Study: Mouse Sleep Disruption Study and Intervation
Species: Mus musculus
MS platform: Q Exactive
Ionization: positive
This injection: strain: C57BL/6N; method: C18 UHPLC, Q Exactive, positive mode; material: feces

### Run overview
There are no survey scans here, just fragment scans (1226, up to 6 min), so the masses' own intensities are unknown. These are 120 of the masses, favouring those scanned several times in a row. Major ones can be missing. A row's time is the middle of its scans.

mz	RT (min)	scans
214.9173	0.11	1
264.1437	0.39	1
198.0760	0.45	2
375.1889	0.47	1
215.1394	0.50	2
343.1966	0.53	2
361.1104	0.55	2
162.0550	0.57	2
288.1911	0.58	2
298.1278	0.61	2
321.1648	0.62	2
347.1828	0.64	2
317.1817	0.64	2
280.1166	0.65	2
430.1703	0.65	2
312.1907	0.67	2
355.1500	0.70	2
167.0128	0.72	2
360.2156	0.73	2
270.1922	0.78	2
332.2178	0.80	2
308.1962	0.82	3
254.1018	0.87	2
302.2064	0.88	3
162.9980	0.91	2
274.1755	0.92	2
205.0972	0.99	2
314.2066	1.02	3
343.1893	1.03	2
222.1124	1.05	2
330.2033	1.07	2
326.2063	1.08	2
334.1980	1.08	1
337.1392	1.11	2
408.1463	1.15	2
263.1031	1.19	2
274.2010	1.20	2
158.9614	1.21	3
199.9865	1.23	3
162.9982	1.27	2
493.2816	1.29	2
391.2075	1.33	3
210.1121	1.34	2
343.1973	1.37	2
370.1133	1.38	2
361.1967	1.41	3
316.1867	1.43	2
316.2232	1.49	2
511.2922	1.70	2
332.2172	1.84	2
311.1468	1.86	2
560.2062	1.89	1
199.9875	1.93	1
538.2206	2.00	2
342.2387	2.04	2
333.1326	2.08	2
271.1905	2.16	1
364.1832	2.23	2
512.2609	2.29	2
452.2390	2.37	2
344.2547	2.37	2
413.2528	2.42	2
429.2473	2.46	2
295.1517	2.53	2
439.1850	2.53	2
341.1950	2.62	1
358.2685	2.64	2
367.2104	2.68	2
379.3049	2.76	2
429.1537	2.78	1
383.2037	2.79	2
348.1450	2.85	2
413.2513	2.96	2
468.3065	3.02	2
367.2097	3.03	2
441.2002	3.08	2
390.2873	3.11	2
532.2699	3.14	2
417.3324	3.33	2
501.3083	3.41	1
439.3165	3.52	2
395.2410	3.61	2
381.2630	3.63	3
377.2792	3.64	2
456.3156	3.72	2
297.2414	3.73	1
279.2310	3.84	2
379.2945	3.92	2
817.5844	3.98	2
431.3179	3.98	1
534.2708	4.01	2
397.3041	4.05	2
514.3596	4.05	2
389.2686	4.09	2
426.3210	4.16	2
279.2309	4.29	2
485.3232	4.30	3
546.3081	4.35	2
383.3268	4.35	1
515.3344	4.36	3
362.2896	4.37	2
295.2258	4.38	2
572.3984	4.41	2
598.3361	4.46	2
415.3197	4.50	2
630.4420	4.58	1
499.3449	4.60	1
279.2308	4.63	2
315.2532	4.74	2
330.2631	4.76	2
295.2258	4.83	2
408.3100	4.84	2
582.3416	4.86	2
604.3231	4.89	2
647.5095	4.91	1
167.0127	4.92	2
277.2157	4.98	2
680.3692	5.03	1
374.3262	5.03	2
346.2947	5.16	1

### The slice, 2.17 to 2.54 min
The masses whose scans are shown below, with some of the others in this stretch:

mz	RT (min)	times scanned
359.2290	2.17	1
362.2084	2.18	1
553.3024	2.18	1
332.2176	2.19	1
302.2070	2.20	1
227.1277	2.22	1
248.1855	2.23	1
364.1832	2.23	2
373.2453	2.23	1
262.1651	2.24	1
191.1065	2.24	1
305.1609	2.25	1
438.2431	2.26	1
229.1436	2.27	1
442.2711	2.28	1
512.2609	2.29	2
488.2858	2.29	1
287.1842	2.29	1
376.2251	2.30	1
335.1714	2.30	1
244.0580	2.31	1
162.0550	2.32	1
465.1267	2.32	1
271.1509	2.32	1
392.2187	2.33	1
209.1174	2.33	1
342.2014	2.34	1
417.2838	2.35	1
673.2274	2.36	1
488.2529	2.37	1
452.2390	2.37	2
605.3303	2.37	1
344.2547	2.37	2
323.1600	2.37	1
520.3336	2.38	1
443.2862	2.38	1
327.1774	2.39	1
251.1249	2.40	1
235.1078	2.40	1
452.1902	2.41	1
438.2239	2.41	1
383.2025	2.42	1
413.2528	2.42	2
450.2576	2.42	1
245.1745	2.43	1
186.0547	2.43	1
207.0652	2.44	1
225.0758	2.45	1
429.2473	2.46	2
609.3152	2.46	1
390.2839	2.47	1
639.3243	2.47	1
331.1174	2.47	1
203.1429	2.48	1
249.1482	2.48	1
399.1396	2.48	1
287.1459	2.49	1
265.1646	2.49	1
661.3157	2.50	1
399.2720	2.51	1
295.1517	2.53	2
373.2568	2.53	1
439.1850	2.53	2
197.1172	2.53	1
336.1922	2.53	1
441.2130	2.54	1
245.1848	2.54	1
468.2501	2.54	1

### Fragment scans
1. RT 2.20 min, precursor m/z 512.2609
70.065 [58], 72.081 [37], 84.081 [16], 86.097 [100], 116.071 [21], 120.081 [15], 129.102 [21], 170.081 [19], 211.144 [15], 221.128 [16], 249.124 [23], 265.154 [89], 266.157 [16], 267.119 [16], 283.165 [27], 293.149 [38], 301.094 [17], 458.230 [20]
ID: Precursor loses 3 H2O to 458.230. Fragments with one fitting formula: 120.081 C8H10N+, 116.071 C5H10NO2+, 86.097 C5H12N+, 84.081 C5H10N+, 72.081 C4H10N+, 70.065 C4H8N+.

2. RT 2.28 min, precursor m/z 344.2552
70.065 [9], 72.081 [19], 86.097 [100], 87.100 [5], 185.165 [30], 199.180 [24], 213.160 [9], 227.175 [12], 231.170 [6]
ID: Tentatively Val-Leu-Ile, CCC(C)C(NC(=O)C(CC(C)C)NC(=O)C(N)C(C)C)C(=O)O or a related isomer (C17H33N3O4, [M+H]+). Confidence 0.51. Likely class: Polypeptides.
Annotated peaks:
  70.065 C4H8N+
  72.081 C4H10N+
  86.097 C5H12N+
  185.165 C10H21N2O+
  199.180 C11H23N2O+
  213.160 C11H21N2O2+
  227.175 C12H23N2O2+
  231.170 C11H23N2O3+

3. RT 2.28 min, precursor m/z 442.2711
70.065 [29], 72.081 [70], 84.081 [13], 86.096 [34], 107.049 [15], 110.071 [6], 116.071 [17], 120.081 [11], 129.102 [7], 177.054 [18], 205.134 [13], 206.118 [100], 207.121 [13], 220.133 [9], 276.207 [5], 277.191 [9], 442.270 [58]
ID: Ion C25H36N3O4+, likely [M+H]+ of C25H35N3O4; structure open. Confidence 0.84. Likely class: Phenols.
Chance of each structure for C25H35N3O4 [M+H]+:
  NCCCCN(CCCNC(=O)CCc1ccc(O)cc1)C(=O)CCc1ccc(O)cc1 (in silico): 0.09
  O=C(CCc1ccc(O)cc1)NCCCCNCCCNC(=O)CCc1ccc(O)cc1 (in silico): 0.05
  none of these: 0.86
Annotated peaks:
  70.065 C4H8N+
  72.081 C4H10N+
  84.081 C5H10N+
  86.096 C5H12N+
  107.049 C7H7O+
  110.071 C5H8N3+
  116.071 C5H10NO2+
  120.081 C8H10N+
  129.102 C6H13N2O+
  177.054 C10H9O3+
  205.134 C12H17N2O+
  206.118 C12H16NO2+
  220.133 C13H18NO2+
  276.207 C16H26N3O+
  277.191 C16H25N2O2+
  442.270 C25H36N3O4+ precursor

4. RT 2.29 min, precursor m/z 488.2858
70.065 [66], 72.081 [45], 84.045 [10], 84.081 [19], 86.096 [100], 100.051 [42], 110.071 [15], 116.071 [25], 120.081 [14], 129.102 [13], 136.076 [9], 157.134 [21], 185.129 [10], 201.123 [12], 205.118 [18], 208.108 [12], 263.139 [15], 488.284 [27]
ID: Fragments with one fitting formula: 120.081 C8H10N+, 116.071 C5H10NO2+, 86.096 C5H12N+, 84.081 C5H10N+, 84.045 C4H6NO+, 72.081 C4H10N+, 70.065 C4H8N+.

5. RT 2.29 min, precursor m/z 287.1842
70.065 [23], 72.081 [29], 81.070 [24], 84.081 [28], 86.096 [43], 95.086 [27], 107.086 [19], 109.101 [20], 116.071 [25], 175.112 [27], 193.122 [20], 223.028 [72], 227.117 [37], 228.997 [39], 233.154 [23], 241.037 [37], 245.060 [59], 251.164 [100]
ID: Precursor loses 2 H2O to 251.164, 3 H2O to 233.154. Fragments with one fitting formula: 109.101 C8H13+, 107.086 C8H11+, 95.086 C7H11+, 86.096 C5H12N+, 84.081 C5H10N+, 81.070 C6H9+, 72.081 C4H10N+, 70.065 C4H8N+.

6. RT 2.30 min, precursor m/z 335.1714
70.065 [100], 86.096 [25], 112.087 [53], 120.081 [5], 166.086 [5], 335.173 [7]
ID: Tentative composition C16H23N4O4+. Confidence 0.66.
Annotated peaks:
  70.065 C4H8N+
  86.096 C5H12N+
  112.087 C5H10N3+
  120.081 C8H10N+
  166.086 C9H12NO2+
  335.173 C16H23N4O4+ precursor

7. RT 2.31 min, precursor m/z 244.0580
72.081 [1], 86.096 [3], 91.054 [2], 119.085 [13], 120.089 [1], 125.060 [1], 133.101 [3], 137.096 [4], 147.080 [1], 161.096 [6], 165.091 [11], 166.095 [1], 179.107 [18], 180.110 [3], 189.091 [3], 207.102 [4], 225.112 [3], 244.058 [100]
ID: Tentative composition C11H11NNaO4+. This ion alone may not settle the call.

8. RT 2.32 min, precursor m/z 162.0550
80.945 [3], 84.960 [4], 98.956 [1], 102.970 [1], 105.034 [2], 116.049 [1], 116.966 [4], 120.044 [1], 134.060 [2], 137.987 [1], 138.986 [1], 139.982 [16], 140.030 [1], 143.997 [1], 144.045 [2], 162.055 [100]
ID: Tentative composition C9H8NO2+. Possibly formed in the source.

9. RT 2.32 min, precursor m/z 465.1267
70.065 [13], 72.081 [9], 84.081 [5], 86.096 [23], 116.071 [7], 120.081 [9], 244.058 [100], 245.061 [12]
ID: Fragments with one fitting formula: 120.081 C8H10N+, 116.071 C5H10NO2+, 86.096 C5H12N+, 84.081 C5H10N+, 72.081 C4H10N+, 70.065 C4H8N+. Candidate ion formulas, none certain: C19H21N4O10+ 0.09.

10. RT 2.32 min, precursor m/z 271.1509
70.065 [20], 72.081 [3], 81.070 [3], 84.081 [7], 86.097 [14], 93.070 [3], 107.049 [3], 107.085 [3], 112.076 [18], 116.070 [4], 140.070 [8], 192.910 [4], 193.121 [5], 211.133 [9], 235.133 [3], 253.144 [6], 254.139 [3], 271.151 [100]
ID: Fragments with one fitting formula: 107.085 C8H11+, 93.070 C7H9+, 81.070 C6H9+, 72.081 C4H10N+, 70.065 C4H8N+. Candidate ion formulas, none certain: C8H24N4O4P+ 0.21.

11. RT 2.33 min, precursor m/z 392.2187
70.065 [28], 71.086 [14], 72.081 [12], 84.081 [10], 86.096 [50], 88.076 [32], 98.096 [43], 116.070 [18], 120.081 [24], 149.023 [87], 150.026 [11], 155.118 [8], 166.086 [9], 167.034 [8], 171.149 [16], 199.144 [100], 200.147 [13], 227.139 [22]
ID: Tentative composition C20H30N3O5+. Confidence 0.62.
Annotated peaks:
  70.065 C4H8N+
  71.086 C5H11+
  72.081 C4H10N+
  84.081 C5H10N+
  86.096 C5H12N+
  88.076 C4H10NO+
  98.096 C6H12N+
  116.070 C5H10NO2+
  120.081 C8H10N+
  149.023 C8H5O3+
  155.118 C8H15N2O+
  166.086 C9H12NO2+
  167.034 C8H7O4+
  171.149 C9H19N2O+
  199.144 C10H19N2O2+
  227.139 C11H19N2O3+

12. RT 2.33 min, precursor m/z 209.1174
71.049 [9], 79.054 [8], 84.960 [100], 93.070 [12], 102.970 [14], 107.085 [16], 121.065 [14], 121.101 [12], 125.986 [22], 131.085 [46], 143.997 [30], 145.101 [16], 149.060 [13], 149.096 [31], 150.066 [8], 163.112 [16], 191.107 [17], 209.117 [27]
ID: The ion is C12H17O3+. Confidence 0.93.
Chance of each structure:
  12-hydroxyjasmonic acid, O=C(O)CC1CCC(=O)C1CC=CCCO as [M+H-H2O]+: 0.07
  2-[4-oxo-5-[(Z)-pent-2-enyl]cyclopent-2-en-1-yl]acetic acid, CCC=CCC1C(=O)C=CC1CC(=O)O as [M+H]+: 0.04
  none of these: 0.89
Annotated peaks:
  71.049 C4H7O+
  79.054 C6H7+
  93.070 C7H9+
  107.085 C8H11+
  121.065 C8H9O+ (loss of C4H8O2)
  121.101 C9H13+ (loss of C3H4O3)
  131.085 C10H11+ (loss of C2H6O3)
  145.101 C11H13+ (loss of CH2O2 + H2O)
  149.060 C9H9O2+ (loss of C3H8O)
  149.096 C10H13O+ (loss of C2H4O2)
  163.112 C11H15O+ (loss of CH2O2)
  191.107 C12H15O2+ (loss of H2O)
  209.117 C12H17O3+ precursor

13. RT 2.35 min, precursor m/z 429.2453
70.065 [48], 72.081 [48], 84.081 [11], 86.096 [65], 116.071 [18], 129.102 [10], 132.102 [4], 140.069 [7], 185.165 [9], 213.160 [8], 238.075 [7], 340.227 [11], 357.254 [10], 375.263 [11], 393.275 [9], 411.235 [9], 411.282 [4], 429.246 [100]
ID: Precursor loses H2O to 411.235. Fragments with one fitting formula: 116.071 C5H10NO2+, 86.096 C5H12N+, 84.081 C5H10N+, 72.081 C4H10N+, 70.065 C4H8N+.

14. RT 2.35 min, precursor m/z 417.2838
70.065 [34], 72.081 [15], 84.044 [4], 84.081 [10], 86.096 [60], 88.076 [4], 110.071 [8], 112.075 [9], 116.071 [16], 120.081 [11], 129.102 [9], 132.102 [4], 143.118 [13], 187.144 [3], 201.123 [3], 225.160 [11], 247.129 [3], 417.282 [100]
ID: Fragments with one fitting formula: 120.081 C8H10N+, 116.071 C5H10NO2+, 88.076 C4H10NO+, 86.096 C5H12N+, 84.081 C5H10N+, 84.044 C4H6NO+, 72.081 C4H10N+, 70.065 C4H8N+.

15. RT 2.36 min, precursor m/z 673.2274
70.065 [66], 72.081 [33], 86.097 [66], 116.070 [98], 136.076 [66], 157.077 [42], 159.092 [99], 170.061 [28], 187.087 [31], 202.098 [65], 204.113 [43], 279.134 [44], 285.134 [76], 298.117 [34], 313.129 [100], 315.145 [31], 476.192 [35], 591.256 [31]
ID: Ion C30H37N6O10S+, likely [M+H]+ of C30H36N6O10S; structure open. Confidence 0.78.
Annotated peaks:
  70.065 C4H8N+
  72.081 C4H10N+
  86.097 C5H12N+
  116.070 C5H10NO2+
  136.076 C8H10NO+
  157.077 C10H9N2+
  159.092 C10H11N2+
  187.087 C11H11N2O+
  202.098 C11H12N3O+
  204.113 C11H14N3O+
  591.256 C30H35N6O7+ (loss of H2O3S)

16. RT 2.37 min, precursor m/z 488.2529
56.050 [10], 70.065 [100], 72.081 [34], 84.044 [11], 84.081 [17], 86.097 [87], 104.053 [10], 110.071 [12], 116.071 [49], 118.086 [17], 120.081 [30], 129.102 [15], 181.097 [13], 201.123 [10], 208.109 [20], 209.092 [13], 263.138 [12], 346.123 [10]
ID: Tentative composition C20H42NO10S+. This spectrum alone may not be enough to confirm it. Confidence 0.60.
Annotated peaks:
  56.050 C3H6N+
  70.065 C4H8N+
  72.081 C4H10N+
  84.044 C4H6NO+
  84.081 C5H10N+
  86.097 C5H12N+
  104.053 C4H10NS+
  116.071 C5H10NO2+
  118.086 C5H12NO2+
  120.081 C8H10N+
  208.109 C12H16O3+•

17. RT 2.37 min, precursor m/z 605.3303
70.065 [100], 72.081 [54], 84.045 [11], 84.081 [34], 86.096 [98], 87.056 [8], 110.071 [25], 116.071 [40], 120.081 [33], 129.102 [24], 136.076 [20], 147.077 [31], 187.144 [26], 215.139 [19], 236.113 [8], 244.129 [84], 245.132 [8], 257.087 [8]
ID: Ion C29H45N6O8+, likely [M+H]+ of C29H44N6O8; structure open. Confidence 0.94. Likely class: Polypeptides.
Annotated peaks:
  70.065 C4H8N+
  72.081 C4H10N+
  84.045 C4H6NO+
  84.081 C5H10N+
  86.096 C5H12N+
  87.056 C3H7N2O+
  110.071 C5H8N3+
  116.071 C5H10NO2+
  120.081 C8H10N+
  129.102 C6H13N2O+
  136.076 C8H10NO+
  147.077 C5H11N2O3+
  187.144 C9H19N2O2+
  215.139 C10H19N2O3+
  244.129 C10H18N3O4+
  257.087 C9H13N4O5+

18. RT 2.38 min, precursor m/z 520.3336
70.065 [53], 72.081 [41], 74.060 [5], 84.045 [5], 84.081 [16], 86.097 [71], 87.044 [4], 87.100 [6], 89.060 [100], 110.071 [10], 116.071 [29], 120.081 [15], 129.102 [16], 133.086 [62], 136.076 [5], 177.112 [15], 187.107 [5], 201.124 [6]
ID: Tentative composition C22H50NO12+. Confidence 0.81. Likely class: Organooxygen compounds.
Annotated peaks:
  87.044 C4H7O2+
  89.060 C4H9O2+
  133.086 C6H13O3+
  177.112 C8H17O4+

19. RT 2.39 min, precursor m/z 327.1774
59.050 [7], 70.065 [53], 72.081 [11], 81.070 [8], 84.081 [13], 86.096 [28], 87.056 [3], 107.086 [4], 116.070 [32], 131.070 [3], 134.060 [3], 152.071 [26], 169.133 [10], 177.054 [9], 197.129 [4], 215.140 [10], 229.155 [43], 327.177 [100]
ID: Fragments with one fitting formula: 116.070 C5H10NO2+, 107.086 C8H11+, 87.056 C3H7N2O+, 86.096 C5H12N+, 84.081 C5H10N+, 81.070 C6H9+, 72.081 C4H10N+, 70.065 C4H8N+, 59.050 C3H7O+.

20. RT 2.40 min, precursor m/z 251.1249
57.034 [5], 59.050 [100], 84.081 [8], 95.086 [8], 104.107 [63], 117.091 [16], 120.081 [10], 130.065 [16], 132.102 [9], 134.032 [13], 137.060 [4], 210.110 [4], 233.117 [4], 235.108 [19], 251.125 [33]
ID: Fragments with one fitting formula: 130.065 C9H8N+, 120.081 C8H10N+, 104.107 C5H14NO+, 95.086 C7H11+, 84.081 C5H10N+, 59.050 C3H7O+.

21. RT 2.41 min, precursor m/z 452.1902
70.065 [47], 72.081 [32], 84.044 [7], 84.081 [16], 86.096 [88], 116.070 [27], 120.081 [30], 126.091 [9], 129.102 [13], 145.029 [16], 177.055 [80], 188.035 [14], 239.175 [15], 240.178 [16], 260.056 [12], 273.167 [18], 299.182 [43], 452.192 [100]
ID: Fragments with one fitting formula: 120.081 C8H10N+, 116.070 C5H10NO2+, 86.096 C5H12N+, 84.081 C5H10N+, 84.044 C4H6NO+, 72.081 C4H10N+, 70.065 C4H8N+.

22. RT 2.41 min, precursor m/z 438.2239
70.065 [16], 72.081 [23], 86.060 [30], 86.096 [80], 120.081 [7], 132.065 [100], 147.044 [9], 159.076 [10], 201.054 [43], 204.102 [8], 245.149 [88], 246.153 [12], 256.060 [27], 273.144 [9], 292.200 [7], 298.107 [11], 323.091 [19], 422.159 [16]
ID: Tentative composition C21H32N3O7+. This ion alone may not settle the call. Confidence 0.64.
Annotated peaks:
  70.065 C4H8N+
  72.081 C4H10N+
  86.060 C4H8NO+
  86.096 C5H12N+
  120.081 C8H10N+
  132.065 C5H10NO3+
  147.044 C9H7O2+
  159.076 C6H11N2O3+
  201.054 C12H9O3+
  204.102 C12H14NO2+
  245.149 C11H21N2O4+
  273.144 C12H21N2O5+
  292.200 C16H26N3O2+

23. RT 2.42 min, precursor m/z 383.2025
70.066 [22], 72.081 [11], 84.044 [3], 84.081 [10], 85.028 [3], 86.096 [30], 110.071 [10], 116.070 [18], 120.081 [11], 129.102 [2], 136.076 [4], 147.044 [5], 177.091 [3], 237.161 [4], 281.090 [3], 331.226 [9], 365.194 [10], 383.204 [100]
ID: Precursor loses H2O to 365.194. Candidate ion formulas, none certain: C15H31N2O9+ 0.52. Top candidate: [M+H]+ of C15H30N2O9. If C15H31N2O9+: fragment formulas: 365.194 C15H29N2O8+, 237.161 C13H21N2O2+, 177.091 C11H13O2+, 147.044 C9H7O2+, 136.076 C8H10NO+, 129.102 C6H13N2O+, 120.081 C8H10N+, 116.070 C5H10NO2+, 86.096 C5H12N+, 85.028 C4H5O2+, 84.081 C5H10N+, 84.044 C4H6NO+, 72.081 C4H10N+, 70.066 C4H8N+.

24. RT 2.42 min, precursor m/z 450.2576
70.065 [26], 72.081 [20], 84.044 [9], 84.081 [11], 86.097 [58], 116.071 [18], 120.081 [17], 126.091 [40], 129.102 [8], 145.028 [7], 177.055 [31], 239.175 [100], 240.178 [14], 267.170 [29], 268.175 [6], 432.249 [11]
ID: Ion C23H36N3O6+, likely [M+H]+ of C23H35N3O6; structure open. Confidence 0.87.
Annotated peaks:
  70.065 C4H8N+
  72.081 C4H10N+
  84.044 C4H6NO+
  84.081 C5H10N+
  86.097 C5H12N+
  116.071 C5H10NO2+
  120.081 C8H10N+
  126.091 C7H12NO+
  129.102 C6H13N2O+
  145.028 C9H5O2+
  177.055 C10H9O3+
  239.175 C13H23N2O2+
  267.170 C14H23N2O3+
  432.249 C23H34N3O5+ (loss of H2O)

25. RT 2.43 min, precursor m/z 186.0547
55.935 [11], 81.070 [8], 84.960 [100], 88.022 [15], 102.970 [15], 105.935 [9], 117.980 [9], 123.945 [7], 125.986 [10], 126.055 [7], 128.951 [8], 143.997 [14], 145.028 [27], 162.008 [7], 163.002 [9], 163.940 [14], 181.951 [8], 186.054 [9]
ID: Probably not a sample metabolite as such: calcium adduct ion, CaC5H12N3O2+. Confidence 0.52.

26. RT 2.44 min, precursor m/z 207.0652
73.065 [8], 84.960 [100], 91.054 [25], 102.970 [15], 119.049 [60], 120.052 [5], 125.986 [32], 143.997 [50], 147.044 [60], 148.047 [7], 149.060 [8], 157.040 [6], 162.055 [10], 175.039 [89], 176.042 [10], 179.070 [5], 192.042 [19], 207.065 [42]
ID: [M+H-H2O]+ of C11H12O5; best candidate, uncertain: Sinapic acid, COc1cc(C=CC(=O)O)cc(OC)c1O. Confidence 0.66. Likely class: Cinnamic acids and derivatives.
Chance of each structure for C11H12O5 [M+H-H2O]+:
  Sinapic acid, COc1cc(C=CC(=O)O)cc(OC)c1O: 0.66
  none of these: 0.34
Annotated peaks:
  91.054 C7H7+
  119.049 C8H7O+ (loss of C3H4O3)
  147.044 C9H7O2+ (loss of C2H4O2)
  149.060 C9H9O2+ (loss of C2H2O2)
  175.039 C10H7O3+ (loss of CH4O)
  179.070 C10H11O3+ (loss of CO)
  192.042 C10H8O4+•
  207.065 C11H11O4+ precursor

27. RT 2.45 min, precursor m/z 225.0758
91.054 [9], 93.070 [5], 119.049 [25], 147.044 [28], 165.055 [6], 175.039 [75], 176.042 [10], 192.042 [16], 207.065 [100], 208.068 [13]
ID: Appears at about the same time as scan 26, and together they fit one molecule, C11H12O5, as [M+H-H2O]+ there and [M+H]+ here. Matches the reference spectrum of Sinapic acid. Formula C11H12O5, ion [M+H]+, structure COc1cc(C=CC(=O)O)cc(OC)c1O. Class: Phenylpropanoids and polyketides > Cinnamic acids and derivatives.
Annotated peaks:
  91.054 C7H7+ benzyl/tropylium
  93.070 C7H9+
  119.049 C8H7O+
  147.044 C9H7O2+ coumaroyl acylium
  165.055 C9H9O3+ (loss of C2H4O2)
  175.039 C10H7O3+
  192.042 C10H8O4+•
  207.065 C11H11O4+ (loss of H2O)

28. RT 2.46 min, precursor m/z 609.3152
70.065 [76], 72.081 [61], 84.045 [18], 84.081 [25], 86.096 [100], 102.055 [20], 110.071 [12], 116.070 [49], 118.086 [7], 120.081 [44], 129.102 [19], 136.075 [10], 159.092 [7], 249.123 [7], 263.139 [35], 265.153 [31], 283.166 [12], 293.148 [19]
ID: Tentative composition C29H45N4O10+. A better scan would help confirm this. Confidence 0.62.
Annotated peaks:
  70.065 C4H8N+
  72.081 C4H10N+
  84.045 C4H6NO+
  84.081 C5H10N+
  86.096 C5H12N+
  102.055 C4H8NO2+
  110.071 C5H8N3+
  116.070 C5H10NO2+
  118.086 C5H12NO2+
  120.081 C8H10N+
  129.102 C6H13N2O+
  136.075 C8H10NO+
  159.092 C10H11N2+
  249.123 C13H17N2O3+
  263.139 C14H19N2O3+
  265.153 C14H21N2O3+
  283.166 C14H23N2O4+
  293.148 C15H21N2O4+

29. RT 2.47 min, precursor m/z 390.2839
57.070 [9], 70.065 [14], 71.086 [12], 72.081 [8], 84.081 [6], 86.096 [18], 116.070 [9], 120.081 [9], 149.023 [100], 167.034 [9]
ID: Tentative composition C20H40NO6+. This spectrum alone may not be enough to confirm it. Confidence 0.78.
Annotated peaks:
  57.070 C4H9+
  71.086 C5H11+
  149.023 C8H5O3+
  167.034 C8H7O4+

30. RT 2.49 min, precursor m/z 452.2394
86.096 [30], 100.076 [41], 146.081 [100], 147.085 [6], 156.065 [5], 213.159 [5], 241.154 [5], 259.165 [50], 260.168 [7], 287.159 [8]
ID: Ion C22H34N3O7+, likely [M+H]+ of C22H33N3O7; structure open. Confidence 0.90. Likely class: Carboxylic acids and derivatives.
Annotated peaks:
  86.096 C5H12N+
  100.076 C5H10NO+
  146.081 C6H12NO3+
  156.065 C7H10NO3+
  213.159 C11H21N2O2+
  241.154 C12H21N2O3+
  259.165 C12H23N2O4+
  287.159 C13H23N2O5+

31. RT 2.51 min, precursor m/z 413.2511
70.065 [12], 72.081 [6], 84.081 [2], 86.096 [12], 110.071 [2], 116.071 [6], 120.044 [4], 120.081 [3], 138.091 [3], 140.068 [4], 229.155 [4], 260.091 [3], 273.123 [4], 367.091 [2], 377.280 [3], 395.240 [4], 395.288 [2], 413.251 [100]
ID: Precursor loses H2O to 395.240. Fragments with one fitting formula: 120.081 C8H10N+, 116.071 C5H10NO2+, 86.096 C5H12N+, 84.081 C5H10N+, 72.081 C4H10N+, 70.065 C4H8N+.

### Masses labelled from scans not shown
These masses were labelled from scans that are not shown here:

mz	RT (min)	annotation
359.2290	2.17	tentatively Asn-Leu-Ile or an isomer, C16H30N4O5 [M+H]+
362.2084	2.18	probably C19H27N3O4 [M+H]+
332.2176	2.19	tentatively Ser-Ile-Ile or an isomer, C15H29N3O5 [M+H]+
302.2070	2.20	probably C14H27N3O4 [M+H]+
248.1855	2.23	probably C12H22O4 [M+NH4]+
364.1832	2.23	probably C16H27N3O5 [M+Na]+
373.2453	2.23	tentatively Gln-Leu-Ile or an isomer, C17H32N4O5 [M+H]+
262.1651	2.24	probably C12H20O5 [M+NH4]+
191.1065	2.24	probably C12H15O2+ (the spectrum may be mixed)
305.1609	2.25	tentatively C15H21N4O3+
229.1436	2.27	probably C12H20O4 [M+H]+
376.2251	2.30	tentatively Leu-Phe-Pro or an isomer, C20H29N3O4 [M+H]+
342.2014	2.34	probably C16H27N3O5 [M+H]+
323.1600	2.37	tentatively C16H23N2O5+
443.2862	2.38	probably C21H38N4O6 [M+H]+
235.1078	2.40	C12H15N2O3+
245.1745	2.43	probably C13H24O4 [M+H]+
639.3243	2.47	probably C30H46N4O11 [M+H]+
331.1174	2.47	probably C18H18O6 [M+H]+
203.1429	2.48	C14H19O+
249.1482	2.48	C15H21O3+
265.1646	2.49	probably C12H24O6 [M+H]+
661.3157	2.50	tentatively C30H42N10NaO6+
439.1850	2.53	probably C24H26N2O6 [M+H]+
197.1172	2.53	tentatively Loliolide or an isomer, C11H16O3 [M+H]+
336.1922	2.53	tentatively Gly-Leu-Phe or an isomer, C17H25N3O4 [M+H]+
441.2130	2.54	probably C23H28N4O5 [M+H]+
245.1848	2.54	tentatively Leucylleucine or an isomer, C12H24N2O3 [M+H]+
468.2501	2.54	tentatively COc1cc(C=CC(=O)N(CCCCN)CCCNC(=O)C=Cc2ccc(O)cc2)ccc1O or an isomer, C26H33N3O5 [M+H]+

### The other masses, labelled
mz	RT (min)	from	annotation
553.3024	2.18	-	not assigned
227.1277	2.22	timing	probably [M+H-H2O]+ of the molecule that gives 262.1651 (C12H20O5)
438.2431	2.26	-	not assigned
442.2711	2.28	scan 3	probably C25H35N3O4 [M+H]+
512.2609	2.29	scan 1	not assigned
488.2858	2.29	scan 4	not assigned
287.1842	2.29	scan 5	not assigned
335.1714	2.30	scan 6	tentatively C16H23N4O4+
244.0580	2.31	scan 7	tentatively C11H11NNaO4+
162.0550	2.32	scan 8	tentatively C9H8NO2+
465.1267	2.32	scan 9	not assigned
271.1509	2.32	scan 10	not assigned
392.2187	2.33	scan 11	tentatively C20H30N3O5+
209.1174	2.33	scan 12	C12H17O3+
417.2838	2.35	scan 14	not assigned
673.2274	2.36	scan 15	probably C30H36N6O10S [M+H]+
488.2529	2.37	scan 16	tentatively C20H42NO10S+
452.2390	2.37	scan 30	probably C22H33N3O7 [M+H]+
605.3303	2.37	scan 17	probably C29H44N6O8 [M+H]+
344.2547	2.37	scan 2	tentatively Val-Leu-Ile or an isomer, C17H33N3O4 [M+H]+
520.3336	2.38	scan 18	tentatively C22H50NO12+
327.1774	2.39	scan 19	not assigned
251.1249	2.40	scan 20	not assigned
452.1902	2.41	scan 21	not assigned
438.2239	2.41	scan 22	tentatively C21H32N3O7+
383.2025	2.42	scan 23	not assigned
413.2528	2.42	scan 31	not assigned
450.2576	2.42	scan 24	probably C23H35N3O6 [M+H]+
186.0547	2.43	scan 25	probably a calcium adduct ion
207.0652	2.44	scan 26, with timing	probably [M+H-H2O]+ of the molecule that gives 225.0758 (putatively Sinapic acid)
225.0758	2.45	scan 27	putatively Sinapic acid, C11H12O5 [M+H]+
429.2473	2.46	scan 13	not assigned
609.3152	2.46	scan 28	tentatively C29H45N4O10+
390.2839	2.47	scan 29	tentatively C20H40NO6+
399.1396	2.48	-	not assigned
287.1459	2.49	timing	probably [M+Na]+ of the molecule that gives 265.1646 (C12H24O6)
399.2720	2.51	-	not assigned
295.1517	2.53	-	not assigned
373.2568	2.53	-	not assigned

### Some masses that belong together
- At 2.24 min, 2 masses probably come from one molecule, C12H20O5: 262.1651 [M+NH4]+ and 227.1277 [M+H-H2O]+.
- At 2.45 min, 2 masses probably come from one molecule, putatively Sinapic acid (C11H12O5): 225.0758 [M+H]+ and 207.0652 [M+H-H2O]+.
- At 2.49 min, 2 masses probably come from one molecule, C12H24O6: 265.1646 [M+H]+ and 287.1459 [M+Na]+.